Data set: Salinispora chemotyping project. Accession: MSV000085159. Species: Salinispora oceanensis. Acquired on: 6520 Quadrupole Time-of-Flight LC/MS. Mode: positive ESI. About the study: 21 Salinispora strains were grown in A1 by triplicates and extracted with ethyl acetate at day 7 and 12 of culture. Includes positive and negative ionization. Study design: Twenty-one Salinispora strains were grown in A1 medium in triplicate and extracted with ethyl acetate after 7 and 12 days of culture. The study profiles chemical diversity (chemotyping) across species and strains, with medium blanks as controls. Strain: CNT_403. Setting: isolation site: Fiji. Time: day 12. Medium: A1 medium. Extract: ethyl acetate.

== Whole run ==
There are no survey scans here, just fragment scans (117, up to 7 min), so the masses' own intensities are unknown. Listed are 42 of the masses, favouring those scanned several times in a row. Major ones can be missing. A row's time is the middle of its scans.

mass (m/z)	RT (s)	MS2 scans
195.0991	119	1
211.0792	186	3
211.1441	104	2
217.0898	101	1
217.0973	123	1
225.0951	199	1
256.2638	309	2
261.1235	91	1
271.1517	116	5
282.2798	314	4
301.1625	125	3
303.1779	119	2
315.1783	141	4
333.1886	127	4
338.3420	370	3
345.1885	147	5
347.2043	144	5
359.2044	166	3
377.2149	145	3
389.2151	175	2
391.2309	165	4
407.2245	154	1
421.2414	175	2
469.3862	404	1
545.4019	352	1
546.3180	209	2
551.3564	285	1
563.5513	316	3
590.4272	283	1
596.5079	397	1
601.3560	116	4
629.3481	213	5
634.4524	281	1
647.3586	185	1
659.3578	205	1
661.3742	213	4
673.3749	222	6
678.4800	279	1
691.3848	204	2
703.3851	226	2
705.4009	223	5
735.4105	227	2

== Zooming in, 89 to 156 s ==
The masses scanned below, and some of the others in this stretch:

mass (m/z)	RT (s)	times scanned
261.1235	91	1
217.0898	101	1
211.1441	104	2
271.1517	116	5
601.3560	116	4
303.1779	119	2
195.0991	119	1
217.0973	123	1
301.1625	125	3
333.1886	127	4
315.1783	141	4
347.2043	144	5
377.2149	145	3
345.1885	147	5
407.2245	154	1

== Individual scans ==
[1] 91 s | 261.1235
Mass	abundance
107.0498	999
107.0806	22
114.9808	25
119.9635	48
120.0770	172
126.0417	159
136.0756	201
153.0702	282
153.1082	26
Likely cyclo(tyrosyl-prolyl), O=C1NC(Cc2ccc(O)cc2)C(=O)N2CCCC12 or a close isomer (C14H16N2O3, [M+H]+). Confidence 0.89.
Fragment ions: 153.0702: C12H9+ (loss of C2H8N2O3) | 136.0756: C8H10NO+ (loss of C6H7NO2) | 126.0417: C5H6N2O2+• | 107.0498: C7H7O+ (loss of C7H10N2O2)

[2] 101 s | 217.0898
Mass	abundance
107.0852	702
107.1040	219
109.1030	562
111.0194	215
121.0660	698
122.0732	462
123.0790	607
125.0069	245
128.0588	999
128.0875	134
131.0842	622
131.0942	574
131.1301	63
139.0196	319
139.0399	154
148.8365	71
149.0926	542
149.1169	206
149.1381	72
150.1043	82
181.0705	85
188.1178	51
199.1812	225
Small ions: 107.0852 C8H11+.

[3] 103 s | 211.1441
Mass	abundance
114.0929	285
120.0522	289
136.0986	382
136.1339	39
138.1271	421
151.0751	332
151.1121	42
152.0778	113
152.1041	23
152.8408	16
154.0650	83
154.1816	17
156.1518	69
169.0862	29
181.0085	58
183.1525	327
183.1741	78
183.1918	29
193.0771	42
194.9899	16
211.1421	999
Tentatively Cyclo(proline-leucine), CC(C)CC1NC(=O)C2CCCN2C1=O or a related isomer (C11H18N2O2, [M+H]+).

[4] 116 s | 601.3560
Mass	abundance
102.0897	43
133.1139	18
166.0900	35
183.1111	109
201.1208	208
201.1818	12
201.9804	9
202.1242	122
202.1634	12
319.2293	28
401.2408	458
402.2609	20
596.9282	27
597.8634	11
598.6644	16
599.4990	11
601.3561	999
[M+H]+ of C27H48N6O9, probably deferrioxamine E, O=C1CCC(O)=NCCCCCN(O)C(=O)CCC(O)=NCCCCCN(O)C(=O)CCC(O)=NCCCCCN1O. Confidence 0.72. Likely class: Macrolactams.
Fragment ions: 601.3561: C27H49N6O9+ precursor | 401.2408: C18H33N4O6+
Ranked candidates for C27H48N6O9 [M+H]+: deferrioxamine E, O=C1CCC(O)=NCCCCCN(O)C(=O)CCC(O)=NCCCCCN(O)C(=O)CCC(O)=NCCCCCN1O 0.72 | none of these 0.28

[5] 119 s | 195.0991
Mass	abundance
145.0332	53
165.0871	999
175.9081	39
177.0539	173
Tentative composition C9H16NaO3+. Confidence 0.56.
Fragment ions: 165.0871: C8H14NaO2+ (loss of CH2O)

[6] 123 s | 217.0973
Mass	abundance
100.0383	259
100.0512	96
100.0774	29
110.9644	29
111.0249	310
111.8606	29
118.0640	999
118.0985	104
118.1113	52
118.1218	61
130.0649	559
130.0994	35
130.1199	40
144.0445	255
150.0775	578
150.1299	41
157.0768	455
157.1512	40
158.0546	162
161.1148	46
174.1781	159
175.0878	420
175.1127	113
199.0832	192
[M+H]+ of C12H12N2O2; best candidate, uncertain: N-Acetyl-beta-oxotryptamine, CC(=O)NCC(=O)c1c[nH]c2ccccc12. Confidence 0.56.
Fragment ions: 157.0768: C10H9N2+ (loss of C2H4O2) | 150.0775: C8H10N2O+• | 144.0445: C9H6NO+ (loss of C3H7NO) | 130.0649: C9H8N+ (loss of C3H5NO2) | 118.0640: C8H8N+ (loss of C4H5NO2) | 100.0383: C4H6NO2+ (loss of C8H7N)
Ranked candidates for C12H12N2O2 [M+H]+: N-Acetyl-beta-oxotryptamine, CC(=O)NCC(=O)c1c[nH]c2ccccc12 0.56 | none of these 0.44

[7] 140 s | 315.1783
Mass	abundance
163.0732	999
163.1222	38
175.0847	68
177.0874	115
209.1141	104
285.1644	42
Tentative composition C12H23N6O4+. This ion alone may not settle the call. Confidence 0.52.
Fragment ions: 285.1644: C11H21N6O3+ (loss of CH2O) | 209.1141: C8H13N6O+ (loss of C4H10O3) | 177.0874: C6H13N2O4+ (loss of C6H10N4) | 163.0732: C6H7N6+

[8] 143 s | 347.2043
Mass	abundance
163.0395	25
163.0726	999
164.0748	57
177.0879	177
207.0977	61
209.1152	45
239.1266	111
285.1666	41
[M+H]+ of C13H26N6O5; best candidate, uncertain: COCNc1nc(N(COC)COC)nc(N(COC)COC)n1. Confidence 0.69. Likely class: Triazines.
Fragment ions: 285.1666: C11H21N6O3+ (loss of C2H6O2) | 239.1266: C11H17N3O3+• | 207.0977: C7H15N2O5+ (loss of C6H12N4) | 163.0726: C6H7N6+
Ranked candidates for C13H26N6O5 [M+H]+: COCNc1nc(N(COC)COC)nc(N(COC)COC)n1 0.69 | none of these 0.31

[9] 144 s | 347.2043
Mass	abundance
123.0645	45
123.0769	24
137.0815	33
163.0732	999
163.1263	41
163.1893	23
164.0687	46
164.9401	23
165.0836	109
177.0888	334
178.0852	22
[M+H]+ of C13H26N6O5; best candidate, uncertain: COCNc1nc(N(COC)COC)nc(N(COC)COC)n1. A better scan would help confirm this. Confidence 0.63.
Fragment ions: 177.0888: C7H9N6+ | 163.0732: C6H7N6+ | 123.0645: C4H11O4+
Ranked candidates for C13H26N6O5 [M+H]+: COCNc1nc(N(COC)COC)nc(N(COC)COC)n1 0.63 | none of these 0.37

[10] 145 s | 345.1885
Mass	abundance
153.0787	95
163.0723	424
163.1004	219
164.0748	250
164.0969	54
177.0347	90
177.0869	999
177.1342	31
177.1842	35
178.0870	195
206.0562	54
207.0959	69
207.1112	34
Tentative composition C13H25N6O5+. This ion alone may not settle the call. Confidence 0.50.
Fragment ions: 178.0870: C10H12NO2+ (loss of C3H13N5O3)

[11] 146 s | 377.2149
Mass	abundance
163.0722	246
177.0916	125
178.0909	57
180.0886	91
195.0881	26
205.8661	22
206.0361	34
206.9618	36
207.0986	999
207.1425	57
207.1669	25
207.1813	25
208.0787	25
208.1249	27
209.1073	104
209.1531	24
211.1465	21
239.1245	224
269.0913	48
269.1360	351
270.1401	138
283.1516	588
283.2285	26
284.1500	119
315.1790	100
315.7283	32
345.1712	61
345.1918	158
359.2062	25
[M+H]+ of C14H28N6O6, probably COCN(CO)c1nc(N(COC)COC)nc(N(COC)COC)n1. Confidence 0.75.
Fragment ions: 283.1516: C11H19N6O3+ | 269.1360: C12H19N3O4+• | 239.1245: C8H19N2O6+ (loss of C6H10N4) | 180.0886: C7H10N5O+
Ranked candidates for C14H28N6O6 [M+H]+: COCN(CO)c1nc(N(COC)COC)nc(N(COC)COC)n1 0.75 | COCN(COC)c1nc(N(COC)COC)nc(N(COC)OC)n1 0.05 | none of these 0.20

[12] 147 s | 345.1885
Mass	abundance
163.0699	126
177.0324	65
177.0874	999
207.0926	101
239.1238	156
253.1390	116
Tentative composition C13H25N6O5+. This ion alone may not settle the call. Confidence 0.51.
Fragment ions: 253.1390: C10H17N6O2+ (loss of C3H8O3) | 239.1238: C9H15N6O2+ (loss of C4H10O3)

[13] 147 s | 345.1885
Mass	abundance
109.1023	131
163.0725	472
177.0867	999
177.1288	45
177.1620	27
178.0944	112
Tentative composition C13H25N6O5+. This ion alone may not settle the call. Confidence 0.56.
Fragment ions: 163.0725: C6H7N6+

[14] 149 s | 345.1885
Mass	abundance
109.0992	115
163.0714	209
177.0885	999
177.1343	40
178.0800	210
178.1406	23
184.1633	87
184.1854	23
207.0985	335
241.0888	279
No annotation.

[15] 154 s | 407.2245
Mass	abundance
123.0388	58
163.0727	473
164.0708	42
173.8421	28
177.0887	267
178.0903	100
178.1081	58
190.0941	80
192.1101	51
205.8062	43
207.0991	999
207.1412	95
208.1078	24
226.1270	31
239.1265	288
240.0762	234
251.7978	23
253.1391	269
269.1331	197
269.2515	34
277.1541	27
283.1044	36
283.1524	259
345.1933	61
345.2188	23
Ion C15H31N6O7+, likely [M+H]+ of C15H30N6O7; structure open. Confidence 0.72.
Fragment ions: 283.1524: C13H21N3O4+• | 269.1331: C9H21N2O7+ (loss of C6H10N4) | 253.1391: C9H21N2O6+ (loss of C6H10N4O) | 207.0991: C8H11N6O+ | 190.0941: C5H12N5O3+ | 177.0887: C7H9N6+ | 164.0708: C9H10NO2+ | 163.0727: C6H7N6+ | 123.0388: C2H7N2O4+
Ranked candidates for C15H30N6O7 [M+H]+: COCOCN(COC)c1nc(N(CO)COC)nc(N(COC)COC)n1 0.49 | none of these 0.51

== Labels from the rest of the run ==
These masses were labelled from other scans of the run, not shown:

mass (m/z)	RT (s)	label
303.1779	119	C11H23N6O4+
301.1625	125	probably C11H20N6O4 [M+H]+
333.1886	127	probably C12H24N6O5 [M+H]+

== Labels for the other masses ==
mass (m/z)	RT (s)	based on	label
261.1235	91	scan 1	likely cyclo(tyrosyl-prolyl) or an isomer, C14H16N2O3 [M+H]+
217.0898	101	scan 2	no label
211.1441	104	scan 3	tentatively Cyclo(proline-leucine) or an isomer, C11H18N2O2 [M+H]+
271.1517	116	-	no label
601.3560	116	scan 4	likely deferrioxamine E, C27H48N6O9 [M+H]+
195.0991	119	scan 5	tentatively C9H16NaO3+
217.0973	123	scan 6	tentatively N-Acetyl-beta-oxotryptamine, C12H12N2O2 [M+H]+
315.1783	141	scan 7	tentatively C12H23N6O4+
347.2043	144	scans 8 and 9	tentatively COCNc1nc(N(COC)COC)nc(N(COC)COC)n1, C13H26N6O5 [M+H]+, usually a lab contaminant
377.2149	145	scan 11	likely COCN(CO)c1nc(N(COC)COC)nc(N(COC)COC)n1, C14H28N6O6 [M+H]+, usually a lab contaminant
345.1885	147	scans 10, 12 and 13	tentatively C13H25N6O5+
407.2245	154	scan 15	probably C15H30N6O7 [M+H]+